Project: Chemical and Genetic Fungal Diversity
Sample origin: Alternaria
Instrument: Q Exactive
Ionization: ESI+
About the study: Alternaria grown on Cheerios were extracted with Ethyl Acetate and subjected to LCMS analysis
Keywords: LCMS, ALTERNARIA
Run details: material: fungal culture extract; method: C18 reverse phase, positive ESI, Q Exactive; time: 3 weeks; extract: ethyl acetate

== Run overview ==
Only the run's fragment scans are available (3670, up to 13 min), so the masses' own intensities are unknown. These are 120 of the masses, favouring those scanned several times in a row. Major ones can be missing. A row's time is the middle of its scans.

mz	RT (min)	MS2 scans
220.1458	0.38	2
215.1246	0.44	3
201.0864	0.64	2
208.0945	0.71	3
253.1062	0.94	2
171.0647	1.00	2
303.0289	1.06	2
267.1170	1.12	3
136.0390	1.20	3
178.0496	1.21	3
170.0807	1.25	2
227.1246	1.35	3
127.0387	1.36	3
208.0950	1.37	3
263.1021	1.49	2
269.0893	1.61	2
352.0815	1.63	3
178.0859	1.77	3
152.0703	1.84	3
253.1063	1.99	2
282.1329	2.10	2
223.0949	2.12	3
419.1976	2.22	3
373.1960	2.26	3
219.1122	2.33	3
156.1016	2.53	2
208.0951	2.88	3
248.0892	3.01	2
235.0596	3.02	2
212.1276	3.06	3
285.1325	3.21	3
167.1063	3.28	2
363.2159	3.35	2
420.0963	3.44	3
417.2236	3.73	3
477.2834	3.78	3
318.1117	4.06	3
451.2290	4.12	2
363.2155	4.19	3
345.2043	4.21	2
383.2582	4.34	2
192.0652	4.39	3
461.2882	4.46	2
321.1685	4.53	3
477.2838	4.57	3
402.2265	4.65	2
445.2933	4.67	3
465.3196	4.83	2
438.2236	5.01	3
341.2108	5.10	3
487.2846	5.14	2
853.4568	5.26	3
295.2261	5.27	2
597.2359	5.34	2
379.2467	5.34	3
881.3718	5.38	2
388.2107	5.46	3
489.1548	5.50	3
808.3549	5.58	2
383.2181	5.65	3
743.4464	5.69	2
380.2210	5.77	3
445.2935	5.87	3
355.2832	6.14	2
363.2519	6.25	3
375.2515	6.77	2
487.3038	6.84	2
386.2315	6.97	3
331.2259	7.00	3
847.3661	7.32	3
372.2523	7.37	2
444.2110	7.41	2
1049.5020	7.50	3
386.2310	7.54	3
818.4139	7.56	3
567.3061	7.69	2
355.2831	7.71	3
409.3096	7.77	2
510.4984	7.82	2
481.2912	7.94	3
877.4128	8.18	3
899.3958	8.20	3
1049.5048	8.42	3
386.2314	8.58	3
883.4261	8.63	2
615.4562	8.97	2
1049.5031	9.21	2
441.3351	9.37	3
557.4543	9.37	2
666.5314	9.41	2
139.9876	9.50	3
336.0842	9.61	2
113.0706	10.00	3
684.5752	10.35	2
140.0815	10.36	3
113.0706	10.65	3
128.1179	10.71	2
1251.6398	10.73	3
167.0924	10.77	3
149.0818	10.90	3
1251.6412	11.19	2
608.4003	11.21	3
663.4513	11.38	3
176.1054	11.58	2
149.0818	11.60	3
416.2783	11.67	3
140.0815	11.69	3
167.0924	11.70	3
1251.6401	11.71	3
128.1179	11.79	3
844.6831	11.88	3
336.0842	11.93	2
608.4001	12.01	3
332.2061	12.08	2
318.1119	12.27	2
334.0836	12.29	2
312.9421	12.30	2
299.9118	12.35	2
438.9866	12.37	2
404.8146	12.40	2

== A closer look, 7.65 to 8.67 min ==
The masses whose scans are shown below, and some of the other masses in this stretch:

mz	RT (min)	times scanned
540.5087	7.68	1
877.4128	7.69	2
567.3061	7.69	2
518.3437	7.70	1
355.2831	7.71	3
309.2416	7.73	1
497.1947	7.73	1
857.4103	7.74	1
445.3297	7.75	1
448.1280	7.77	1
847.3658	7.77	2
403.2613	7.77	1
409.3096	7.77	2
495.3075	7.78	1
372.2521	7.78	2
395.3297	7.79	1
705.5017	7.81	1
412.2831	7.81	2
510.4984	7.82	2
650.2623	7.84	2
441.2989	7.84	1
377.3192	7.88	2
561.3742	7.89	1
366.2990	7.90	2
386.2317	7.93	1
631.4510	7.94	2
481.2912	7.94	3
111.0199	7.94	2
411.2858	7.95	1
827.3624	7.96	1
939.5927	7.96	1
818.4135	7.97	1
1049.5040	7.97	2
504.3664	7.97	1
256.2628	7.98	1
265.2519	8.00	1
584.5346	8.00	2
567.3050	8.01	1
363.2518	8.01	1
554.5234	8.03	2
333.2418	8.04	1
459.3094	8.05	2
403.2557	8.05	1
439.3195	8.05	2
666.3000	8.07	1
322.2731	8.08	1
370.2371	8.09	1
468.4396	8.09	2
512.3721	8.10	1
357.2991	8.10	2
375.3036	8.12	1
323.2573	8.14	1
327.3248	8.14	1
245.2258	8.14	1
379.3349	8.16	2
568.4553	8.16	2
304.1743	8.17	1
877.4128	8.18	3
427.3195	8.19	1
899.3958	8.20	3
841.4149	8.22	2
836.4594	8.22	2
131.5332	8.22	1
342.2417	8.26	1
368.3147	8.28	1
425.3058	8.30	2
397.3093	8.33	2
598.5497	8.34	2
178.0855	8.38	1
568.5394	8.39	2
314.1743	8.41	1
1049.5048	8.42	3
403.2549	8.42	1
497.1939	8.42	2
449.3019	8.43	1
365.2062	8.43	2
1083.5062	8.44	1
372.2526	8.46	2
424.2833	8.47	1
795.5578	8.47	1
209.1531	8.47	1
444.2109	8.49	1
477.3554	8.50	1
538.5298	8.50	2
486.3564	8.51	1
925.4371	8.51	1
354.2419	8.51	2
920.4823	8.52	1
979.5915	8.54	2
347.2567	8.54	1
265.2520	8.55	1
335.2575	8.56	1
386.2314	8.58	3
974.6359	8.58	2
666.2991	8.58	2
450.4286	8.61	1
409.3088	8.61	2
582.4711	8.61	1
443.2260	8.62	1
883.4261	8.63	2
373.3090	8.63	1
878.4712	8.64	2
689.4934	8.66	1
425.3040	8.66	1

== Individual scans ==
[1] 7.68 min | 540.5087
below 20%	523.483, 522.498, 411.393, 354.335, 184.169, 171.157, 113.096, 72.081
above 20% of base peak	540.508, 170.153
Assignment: Ion formula probably C32H66N3O3+.
Annotated peaks:
  113.096 C7H13O+
  170.153 C10H20NO+
  354.335 C22H44NO2+
  540.508 C32H66N3O3+ precursor

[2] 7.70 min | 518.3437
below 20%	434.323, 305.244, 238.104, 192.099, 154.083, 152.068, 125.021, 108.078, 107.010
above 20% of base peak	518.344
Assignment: C28H49NNaO6+; most likely C28H49NO6 as [M+Na]+. No structure assigned.
Annotated peaks:
  107.010 C4H4NaO2+
  108.078 C5H11NNa+
  125.021 C4H6NaO3+
  152.068 C6H11NNaO2+
  154.083 C6H13NNaO2+
  192.099 C9H15NNaO2+
  238.104 C10H17NNaO4+
  305.244 C18H34NaO2+
  434.323 C24H45NNaO4+ (loss of C4H4O2)
  518.344 C28H49NNaO6+ precursor

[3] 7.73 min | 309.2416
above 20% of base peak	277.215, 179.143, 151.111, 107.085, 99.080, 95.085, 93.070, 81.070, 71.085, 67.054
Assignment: Likely the lipid FA 18:3;O methyl ester (C19H32O3, [M+H]+).
Annotated peaks:
  67.054 C5H7+
  71.085 C5H11+
  81.070 C6H9+
  93.070 C7H9+
  95.085 C7H11+
  99.080 C6H11O+
  107.085 C8H11+
  151.111 C10H15O+
  179.143 C12H19O+
  277.215 C18H29O2+ (loss of CH4O)

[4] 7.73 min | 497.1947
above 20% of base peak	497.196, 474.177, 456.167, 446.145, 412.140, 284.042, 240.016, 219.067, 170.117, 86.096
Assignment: Low-mass fragments fit 170.117 C9H16NO2+, 86.096 C5H12N+.

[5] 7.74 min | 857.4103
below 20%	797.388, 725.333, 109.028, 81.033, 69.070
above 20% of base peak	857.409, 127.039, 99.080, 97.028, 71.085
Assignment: Mass differences fit C2H4O2 to 797.388. Low-mass fragments fit 127.039 C6H7O3+, 109.028 C6H5O2+, 99.080 C6H11O+, 97.028 C5H5O2+, 81.033 C5H5O+, 71.085 C5H11+, 69.070 C5H9+.

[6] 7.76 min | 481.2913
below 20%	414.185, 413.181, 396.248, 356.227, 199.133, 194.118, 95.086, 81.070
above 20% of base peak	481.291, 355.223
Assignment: C28H42NaO5+; most likely C28H42O5 as [M+Na]+. No structure assigned. Likely class: Prenol lipids.
Annotated peaks:
  355.223 C21H32NaO3+
  481.291 C28H42NaO5+ precursor

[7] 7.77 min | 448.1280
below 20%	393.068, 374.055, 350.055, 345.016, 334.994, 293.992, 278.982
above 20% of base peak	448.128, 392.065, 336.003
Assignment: Likely metal adduct ion.

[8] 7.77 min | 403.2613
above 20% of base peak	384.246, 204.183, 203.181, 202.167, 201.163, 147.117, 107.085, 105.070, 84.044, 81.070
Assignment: Low-mass fragments fit 147.117 C11H15+, 107.085 C8H11+, 105.070 C8H9+, 84.044 C4H6NO+, 81.070 C6H9+. Commonly read as 84.044 (glutamate or glutamine fragment), though other structures fit.

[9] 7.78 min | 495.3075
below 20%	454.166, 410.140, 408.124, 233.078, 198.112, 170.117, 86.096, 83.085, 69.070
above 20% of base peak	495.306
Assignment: Low-mass fragments fit 170.117 C9H16NO2+, 86.096 C5H12N+, 83.085 C6H11+, 69.070 C5H9+.

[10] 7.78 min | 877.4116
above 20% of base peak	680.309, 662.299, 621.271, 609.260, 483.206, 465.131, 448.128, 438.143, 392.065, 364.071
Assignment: No confident match or formula.

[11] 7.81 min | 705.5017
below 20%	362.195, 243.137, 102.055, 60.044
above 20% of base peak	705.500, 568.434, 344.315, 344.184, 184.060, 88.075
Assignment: Low-mass fragments fit 102.055 C4H8NO2+, 88.075 C4H10NO+, 60.044 C2H6NO+. Ranked ion formulas (unconfirmed): C40H69N2O8+ 0.27.

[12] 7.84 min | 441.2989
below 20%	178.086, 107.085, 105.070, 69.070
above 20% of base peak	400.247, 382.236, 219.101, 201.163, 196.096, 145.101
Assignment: Composition C28H41O4+; not identified further. A better scan would help confirm this.
Annotated peaks:
  69.070 C5H9+
  105.070 C8H9+
  107.085 C8H11+
  145.101 C11H13+
  201.163 C15H21+
  219.101 C13H15O3+

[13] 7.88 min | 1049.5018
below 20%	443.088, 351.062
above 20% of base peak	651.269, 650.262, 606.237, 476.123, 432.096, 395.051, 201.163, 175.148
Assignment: Unassigned.

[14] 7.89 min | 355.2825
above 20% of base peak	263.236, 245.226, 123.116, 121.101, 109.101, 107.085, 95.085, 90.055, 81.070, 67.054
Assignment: Composition C21H39O4+; not identified further.
Annotated peaks:
  67.054 C5H7+
  81.070 C6H9+
  95.085 C7H11+
  107.085 C8H11+
  109.101 C8H13+
  123.116 C9H15+
  245.226 C18H29+
  263.236 C18H31O+ (loss of C3H8O3)

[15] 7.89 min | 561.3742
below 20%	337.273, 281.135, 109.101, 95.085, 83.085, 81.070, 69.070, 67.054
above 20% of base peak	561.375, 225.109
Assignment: Ion formula probably C31H54NaO7+.
Annotated peaks:
  67.054 C5H7+
  69.070 C5H9+
  81.070 C6H9+
  83.085 C6H11+
  95.085 C7H11+
  109.101 C8H13+
  225.109 C10H18NaO4+
  281.135 C13H22NaO5+
  337.273 C21H37O3+
  561.375 C31H54NaO7+ precursor

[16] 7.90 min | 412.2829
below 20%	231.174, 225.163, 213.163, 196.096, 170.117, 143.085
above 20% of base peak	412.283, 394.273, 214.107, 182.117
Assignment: Composition C26H38NO3+; not identified further. Likely class: Prenol lipids.
Annotated peaks:
  143.085 C11H11+
  170.117 C9H16NO2+
  182.117 C10H16NO2+
  196.096 C10H14NO3+
  213.163 C16H21+
  225.163 C17H21+
  231.174 C16H23O+
  394.273 C26H36NO2+ (loss of H2O)
  412.283 C26H38NO3+ precursor

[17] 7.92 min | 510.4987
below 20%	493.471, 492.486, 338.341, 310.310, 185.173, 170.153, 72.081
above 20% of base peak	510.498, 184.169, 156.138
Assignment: C31H64N3O2+; most likely C31H63N3O2 as [M+H]+. No structure assigned. Likely class: Fatty Acyls.
Annotated peaks:
  72.081 C4H10N+
  156.138 C9H18NO+
  170.153 C10H20NO+
  184.169 C11H22NO+
  310.310 C20H40NO+
  338.341 C22H44NO+
  492.486 C31H62N3O+ (loss of H2O)
  493.471 C31H61N2O2+ (loss of NH3)
  510.498 C31H64N3O2+ precursor

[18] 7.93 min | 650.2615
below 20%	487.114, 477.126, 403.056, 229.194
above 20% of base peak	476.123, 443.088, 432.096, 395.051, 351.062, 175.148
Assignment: Unassigned.

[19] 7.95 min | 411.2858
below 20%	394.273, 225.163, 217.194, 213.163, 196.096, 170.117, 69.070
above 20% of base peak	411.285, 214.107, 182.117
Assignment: Low-mass fragments fit 170.117 C9H16NO2+, 69.070 C5H9+.

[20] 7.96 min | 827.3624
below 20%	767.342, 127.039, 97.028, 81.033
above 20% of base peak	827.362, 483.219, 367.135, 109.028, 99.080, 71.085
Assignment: C38H60NaO18+; most likely C38H60O18 as [M+Na]+. No structure assigned.
Annotated peaks:
  71.085 C5H11+
  81.033 C5H5O+
  97.028 C5H5O2+
  99.080 C6H11O+
  109.028 C6H5O2+
  127.039 C6H7O3+
  367.135 C16H24NaO8+
  483.219 C22H36NaO10+
  767.342 C36H56NaO16+ (loss of C2H4O2)
  827.362 C38H60NaO18+ precursor

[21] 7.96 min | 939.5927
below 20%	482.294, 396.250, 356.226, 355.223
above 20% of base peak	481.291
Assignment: Elutes with scan 6, and together they fit one molecule, C28H42O5, as [M+Na]+ there and [2M+Na]+ here. So this ion is probably C56H84NaO10+.
Annotated peaks:
  355.223 C21H32NaO3+
  481.291 C28H42NaO5+

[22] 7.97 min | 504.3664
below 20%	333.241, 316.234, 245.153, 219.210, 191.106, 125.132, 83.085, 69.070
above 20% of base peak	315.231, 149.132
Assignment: C30H50NO5+; most likely C30H46O5 as [M+NH4]+. No structure assigned.
Annotated peaks:
  69.070 C5H9+
  83.085 C6H11+
  125.132 C9H17+
  149.132 C11H17+
  191.106 C12H15O2+
  219.210 C16H27+
  245.153 C16H21O2+
  315.231 C21H31O2+
  333.241 C21H33O3+

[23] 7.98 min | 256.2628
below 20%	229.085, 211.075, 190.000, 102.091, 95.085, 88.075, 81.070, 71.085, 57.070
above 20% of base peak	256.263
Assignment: [M+H]+ of C16H33NO; probably Palmitamide, CCCCCCCCCCCCCCCC(N)=O or a near isomer.
Structure candidates for C16H33NO [M+H]+, most likely first:
  Palmitamide, CCCCCCCCCCCCCCCC(N)=O 0.26
  something else 0.74
Annotated peaks:
  57.070 C4H9+
  71.085 C5H11+
  81.070 C6H9+
  88.075 C4H10NO+
  95.085 C7H11+
  102.091 C5H12NO+
  256.263 C16H34NO+ precursor

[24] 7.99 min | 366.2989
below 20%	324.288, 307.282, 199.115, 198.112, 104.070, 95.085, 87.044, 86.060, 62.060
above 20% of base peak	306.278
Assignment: C22H40NO3+; most likely C22H39NO3 as [M+H]+. No structure assigned. Likely class: Fatty Acyls.
Structure candidates for C22H39NO3 [M+H]+, most likely first:
  CCCCCC=CCC=CCCCCCCCC(=O)NCCOC(C)=O (in silico) 0.22
  something else 0.78
Annotated peaks:
  62.060 C2H8NO+
  86.060 C4H8NO+
  87.044 C4H7O2+
  95.085 C7H11+
  104.070 C4H10NO2+
  198.112 C10H16NO3+
  306.278 C20H36NO+ (loss of C2H4O2)
  324.288 C20H38NO2+ (loss of C2H2O)

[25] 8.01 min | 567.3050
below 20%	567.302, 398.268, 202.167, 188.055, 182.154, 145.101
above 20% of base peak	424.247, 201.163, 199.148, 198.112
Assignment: Ion formula probably C32H43N2O7+.
Annotated peaks:
  145.101 C11H13+
  182.154 C11H20NO+
  188.055 C7H10NO5+
  198.112 C10H16NO3+
  199.148 C15H19+
  201.163 C15H21+
  398.268 C25H36NO3+
  424.247 C26H34NO4+
  567.302 C32H43N2O7+ precursor

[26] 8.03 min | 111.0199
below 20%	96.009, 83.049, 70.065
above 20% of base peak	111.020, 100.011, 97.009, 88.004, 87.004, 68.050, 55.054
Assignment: No confident match or formula.

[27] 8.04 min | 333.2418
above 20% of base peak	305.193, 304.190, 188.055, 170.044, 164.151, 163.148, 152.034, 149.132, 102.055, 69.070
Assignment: Composition C21H33O3+; not identified further. A better scan would help confirm this.

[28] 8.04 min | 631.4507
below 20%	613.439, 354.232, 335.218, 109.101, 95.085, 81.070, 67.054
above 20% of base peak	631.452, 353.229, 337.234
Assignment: Ion formula probably C36H64NaO7+. A better scan would help confirm this.
Annotated peaks:
  335.218 C18H32NaO4+
  337.234 C18H34NaO4+
  353.229 C18H34NaO5+
  631.452 C36H64NaO7+ precursor

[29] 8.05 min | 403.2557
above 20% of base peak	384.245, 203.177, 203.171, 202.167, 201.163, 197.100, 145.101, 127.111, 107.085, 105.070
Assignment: Low-mass fragments fit 145.101 C11H13+, 127.111 C8H15O+, 107.085 C8H11+, 105.070 C8H9+.

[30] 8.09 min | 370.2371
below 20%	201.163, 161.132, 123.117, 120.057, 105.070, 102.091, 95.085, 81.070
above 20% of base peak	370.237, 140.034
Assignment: C23H32NO3+; most likely C23H31NO3 as [M+H]+. No structure assigned.
Annotated peaks:
  81.070 C6H9+
  95.085 C7H11+
  102.091 C5H12NO+
  105.070 C8H9+
  120.057 C8H8O+•
  123.117 C9H15+
  140.034 C6H6NO3+
  161.132 C12H17+
  201.163 C15H21+
  370.237 C23H32NO3+ precursor

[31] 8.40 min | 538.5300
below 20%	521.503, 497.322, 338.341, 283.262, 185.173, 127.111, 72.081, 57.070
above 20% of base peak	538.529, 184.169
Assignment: C33H68N3O2+; most likely C33H67N3O2 as [M+H]+. No structure assigned. Likely class: Fatty Acyls.
Structure candidates for C33H67N3O2 [M+H]+, most likely first:
  CCCCCCCCCCCCCCCCCC(=O)NCCCCNCCCNC(=O)CCCCCCC (in silico) 0.18
  something else 0.82
Annotated peaks:
  127.111 C8H15O+
  184.169 C11H22NO+
  283.262 C18H35O2+
  338.341 C22H44NO+
  538.529 C33H68N3O2+ precursor

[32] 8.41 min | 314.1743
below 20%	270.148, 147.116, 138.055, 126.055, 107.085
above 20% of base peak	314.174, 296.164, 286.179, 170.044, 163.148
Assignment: Composition C19H24NO3+; not identified further.
Annotated peaks:
  107.085 C8H11+
  126.055 C6H8NO2+
  138.055 C7H8NO2+
  147.116 C11H15+
  163.148 C12H19+
  270.148 C17H20NO2+ (loss of C2H4O)
  286.179 C18H24NO2+ (loss of CO)
  296.164 C19H22NO2+ (loss of H2O)
  314.174 C19H24NO3+ precursor

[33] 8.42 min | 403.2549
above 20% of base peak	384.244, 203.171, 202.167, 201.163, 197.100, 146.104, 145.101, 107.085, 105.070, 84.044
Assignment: Low-mass fragments fit 145.101 C11H13+, 107.085 C8H11+, 105.070 C8H9+, 84.044 C4H6NO+. Commonly read as 84.044 (glutamate or glutamine fragment), though other structures fit.

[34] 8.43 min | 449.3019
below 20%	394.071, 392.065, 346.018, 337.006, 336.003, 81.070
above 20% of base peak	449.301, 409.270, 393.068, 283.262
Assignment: Composition C28H42NaO3+; not identified further. Likely class: Steroids and steroid derivatives. This ion alone may not settle the call.
Annotated peaks:
  283.262 C18H35O2+
  409.270 C25H38NaO3+ (loss of C3H4)
  449.301 C28H42NaO3+ precursor

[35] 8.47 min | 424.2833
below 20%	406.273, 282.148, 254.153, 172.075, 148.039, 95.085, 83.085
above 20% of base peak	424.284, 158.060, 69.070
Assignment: Composition C27H38NO3+; not identified further.
Annotated peaks:
  69.070 C5H9+
  83.085 C6H11+
  95.085 C7H11+
  148.039 C8H6NO2+
  158.060 C10H8NO+
  172.075 C11H10NO+
  254.153 C17H20NO+
  282.148 C18H20NO2+
  406.273 C27H36NO2+ (loss of H2O)
  424.284 C27H38NO3+ precursor

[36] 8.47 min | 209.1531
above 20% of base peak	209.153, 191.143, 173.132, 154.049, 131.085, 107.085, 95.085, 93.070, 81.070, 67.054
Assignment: Composition C13H21O2+; not identified further.
Annotated peaks:
  67.054 C5H7+
  81.070 C6H9+
  93.070 C7H9+
  95.085 C7H11+
  107.085 C8H11+
  131.085 C10H11+
  173.132 C13H17+ (loss of 2 H2O)
  191.143 C13H19O+ (loss of H2O)
  209.153 C13H21O2+ precursor

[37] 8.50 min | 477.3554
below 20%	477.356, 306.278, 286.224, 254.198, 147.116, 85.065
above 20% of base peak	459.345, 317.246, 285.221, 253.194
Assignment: Composition C29H49O5+; not identified further.
Annotated peaks:
  85.065 C5H9O+
  147.116 C11H15+
  253.194 C19H25+
  285.221 C20H29O+
  317.246 C21H33O2+
  459.345 C29H47O4+ (loss of H2O)
  477.356 C29H49O5+ precursor

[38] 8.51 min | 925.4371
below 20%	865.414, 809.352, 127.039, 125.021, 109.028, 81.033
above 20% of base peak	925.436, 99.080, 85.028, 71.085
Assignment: C44H70NaO19+; most likely C44H70O19 as [M+Na]+. No structure assigned.
Annotated peaks:
  71.085 C5H11+
  81.033 C5H5O+
  85.028 C4H5O2+
  99.080 C6H11O+
  109.028 C6H5O2+
  125.021 C4H6NaO3+
  127.039 C6H7O3+
  809.352 C38H58NaO17+
  865.414 C42H66NaO17+ (loss of C2H4O2)
  925.436 C44H70NaO19+ precursor

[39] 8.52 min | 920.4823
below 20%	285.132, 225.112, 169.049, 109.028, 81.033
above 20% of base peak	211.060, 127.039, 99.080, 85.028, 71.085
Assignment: Comes out with scan 38, and together they fit one molecule, C44H70O19, as [M+Na]+ there and [M+NH4]+ here. That would make the ion C44H74NO19+.
Annotated peaks:
  71.085 C5H11+
  85.028 C4H5O2+
  99.080 C6H11O+
  109.028 C6H5O2+
  127.039 C6H7O3+
  211.060 C10H11O5+
  285.132 C14H21O6+

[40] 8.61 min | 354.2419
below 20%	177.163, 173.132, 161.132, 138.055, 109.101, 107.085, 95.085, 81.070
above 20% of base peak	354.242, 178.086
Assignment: Composition C23H32NO2+; not identified further.
Annotated peaks:
  81.070 C6H9+
  95.085 C7H11+
  107.085 C8H11+
  109.101 C8H13+
  138.055 C7H8NO2+
  161.132 C12H17+
  173.132 C13H17+
  177.163 C13H21+
  178.086 C10H12NO2+
  354.242 C23H32NO2+ precursor

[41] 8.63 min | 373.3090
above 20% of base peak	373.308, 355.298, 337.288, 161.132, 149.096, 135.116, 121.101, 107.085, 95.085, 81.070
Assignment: C25H41O2+; most likely C25H40O2 as [M+H]+. No structure assigned.
Annotated peaks:
  81.070 C6H9+
  95.085 C7H11+
  107.085 C8H11+
  135.116 C10H15+
  149.096 C10H13O+
  161.132 C12H17+
  337.288 C25H37+ (loss of 2 H2O)
  355.298 C25H39O+ (loss of H2O)
  373.308 C25H41O2+ precursor

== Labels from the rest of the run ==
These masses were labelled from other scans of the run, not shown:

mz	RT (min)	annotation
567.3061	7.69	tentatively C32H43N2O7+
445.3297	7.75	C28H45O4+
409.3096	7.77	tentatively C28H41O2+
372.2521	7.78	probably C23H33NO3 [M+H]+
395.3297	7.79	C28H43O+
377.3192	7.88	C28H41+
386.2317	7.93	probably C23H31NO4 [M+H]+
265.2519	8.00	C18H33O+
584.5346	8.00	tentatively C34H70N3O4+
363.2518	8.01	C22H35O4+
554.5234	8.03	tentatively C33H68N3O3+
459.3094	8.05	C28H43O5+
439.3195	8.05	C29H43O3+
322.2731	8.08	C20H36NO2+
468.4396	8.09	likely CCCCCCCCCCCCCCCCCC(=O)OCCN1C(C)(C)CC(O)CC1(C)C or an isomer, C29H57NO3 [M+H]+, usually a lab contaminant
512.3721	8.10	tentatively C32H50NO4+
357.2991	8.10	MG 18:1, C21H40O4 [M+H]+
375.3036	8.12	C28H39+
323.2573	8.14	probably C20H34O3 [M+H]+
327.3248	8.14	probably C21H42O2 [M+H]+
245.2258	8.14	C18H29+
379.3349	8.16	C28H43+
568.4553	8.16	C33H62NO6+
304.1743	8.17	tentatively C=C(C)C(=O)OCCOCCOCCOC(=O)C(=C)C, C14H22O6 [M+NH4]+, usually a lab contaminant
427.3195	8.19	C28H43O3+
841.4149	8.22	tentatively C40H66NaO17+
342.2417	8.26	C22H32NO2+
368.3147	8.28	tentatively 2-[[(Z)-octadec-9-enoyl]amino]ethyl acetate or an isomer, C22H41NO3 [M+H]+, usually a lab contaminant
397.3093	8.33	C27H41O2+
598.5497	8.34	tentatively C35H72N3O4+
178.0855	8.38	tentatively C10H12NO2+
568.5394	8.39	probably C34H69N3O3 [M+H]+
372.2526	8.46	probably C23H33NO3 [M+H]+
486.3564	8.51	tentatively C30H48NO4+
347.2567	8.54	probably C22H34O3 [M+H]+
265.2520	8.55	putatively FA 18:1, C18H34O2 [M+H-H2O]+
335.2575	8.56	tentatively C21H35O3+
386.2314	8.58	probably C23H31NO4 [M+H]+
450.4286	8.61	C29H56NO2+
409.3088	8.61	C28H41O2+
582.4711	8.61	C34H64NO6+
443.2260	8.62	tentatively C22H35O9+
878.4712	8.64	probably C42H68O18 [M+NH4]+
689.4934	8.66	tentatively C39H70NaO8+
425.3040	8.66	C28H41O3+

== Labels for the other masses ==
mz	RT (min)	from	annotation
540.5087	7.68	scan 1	tentatively C32H66N3O3+
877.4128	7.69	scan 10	unlabelled
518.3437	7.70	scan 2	probably C28H49NO6 [M+Na]+
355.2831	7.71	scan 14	C21H39O4+
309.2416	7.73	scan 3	likely FA 18:3;O methyl ester, C19H32O3 [M+H]+
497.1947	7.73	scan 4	unlabelled
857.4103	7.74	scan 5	unlabelled
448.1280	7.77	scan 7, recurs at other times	probably a metal adduct ion (perhaps background, or a peak's tail)
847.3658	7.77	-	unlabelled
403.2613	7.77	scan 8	unlabelled
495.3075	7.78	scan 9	unlabelled
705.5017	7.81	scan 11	unlabelled
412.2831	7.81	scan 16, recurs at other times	C26H38NO3+ (perhaps background, or a peak's tail)
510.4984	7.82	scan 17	probably C31H63N3O2 [M+H]+
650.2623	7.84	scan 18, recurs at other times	unlabelled (perhaps background, or a peak's tail)
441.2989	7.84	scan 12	probably C28H41O4+
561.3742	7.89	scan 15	tentatively C31H54NaO7+
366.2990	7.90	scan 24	probably C22H39NO3 [M+H]+
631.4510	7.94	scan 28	tentatively C36H64NaO7+
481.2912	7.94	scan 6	probably C28H42O5 [M+Na]+
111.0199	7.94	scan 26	unlabelled
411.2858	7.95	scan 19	unlabelled
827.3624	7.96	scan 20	probably C38H60O18 [M+Na]+
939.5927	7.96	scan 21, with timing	probably [2M+Na]+ of the molecule that gives 481.2912 (C28H42O5)
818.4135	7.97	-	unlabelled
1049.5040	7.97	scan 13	unlabelled
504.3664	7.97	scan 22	probably C30H46O5 [M+NH4]+
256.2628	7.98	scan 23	likely Palmitamide or an isomer, C16H33NO [M+H]+, usually a lab contaminant
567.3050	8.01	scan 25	tentatively C32H43N2O7+
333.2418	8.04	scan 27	probably C21H33O3+
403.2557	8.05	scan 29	unlabelled
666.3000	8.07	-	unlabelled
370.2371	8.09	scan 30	probably C23H31NO3 [M+H]+
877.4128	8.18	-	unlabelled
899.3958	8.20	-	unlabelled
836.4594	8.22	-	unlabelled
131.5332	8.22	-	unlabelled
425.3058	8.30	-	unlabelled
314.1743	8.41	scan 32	C19H24NO3+
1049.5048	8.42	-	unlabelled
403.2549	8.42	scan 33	unlabelled
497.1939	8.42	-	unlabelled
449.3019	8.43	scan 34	probably C28H42NaO3+
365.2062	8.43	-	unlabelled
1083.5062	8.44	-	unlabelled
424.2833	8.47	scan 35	C27H38NO3+
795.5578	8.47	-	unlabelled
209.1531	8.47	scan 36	C13H21O2+
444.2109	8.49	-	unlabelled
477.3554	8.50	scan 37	C29H49O5+
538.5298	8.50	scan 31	probably C33H67N3O2 [M+H]+
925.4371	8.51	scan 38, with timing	probably [M+Na]+ of the molecule that gives 920.4823 (C44H70O19)
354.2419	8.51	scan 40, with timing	probably [M+H-H2O]+ of the molecule that gives 372.2526 (C23H33NO3)
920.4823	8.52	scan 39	probably C44H70O19 [M+NH4]+
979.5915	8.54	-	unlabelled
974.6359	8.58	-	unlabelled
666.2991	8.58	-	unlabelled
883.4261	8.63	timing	probably [M+Na]+ of the molecule that gives 878.4712 (C42H68O18)
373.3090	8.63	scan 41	probably C25H40O2 [M+H]+

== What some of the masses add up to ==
- At 7.94 min, 2 masses probably come from one molecule, C28H42O5: 481.2912 [M+Na]+ and 939.5927 [2M+Na]+.
- At 8.46 min, 2 masses probably come from one molecule, C23H33NO3: 372.2526 [M+H]+ and 354.2419 [M+H-H2O]+.
- At 8.52 min, 2 masses probably come from one molecule, C44H70O19: 920.4823 [M+NH4]+ and 925.4371 [M+Na]+.
- At 8.64 min, 2 masses probably come from one molecule, C42H68O18: 878.4712 [M+NH4]+ and 883.4261 [M+Na]+.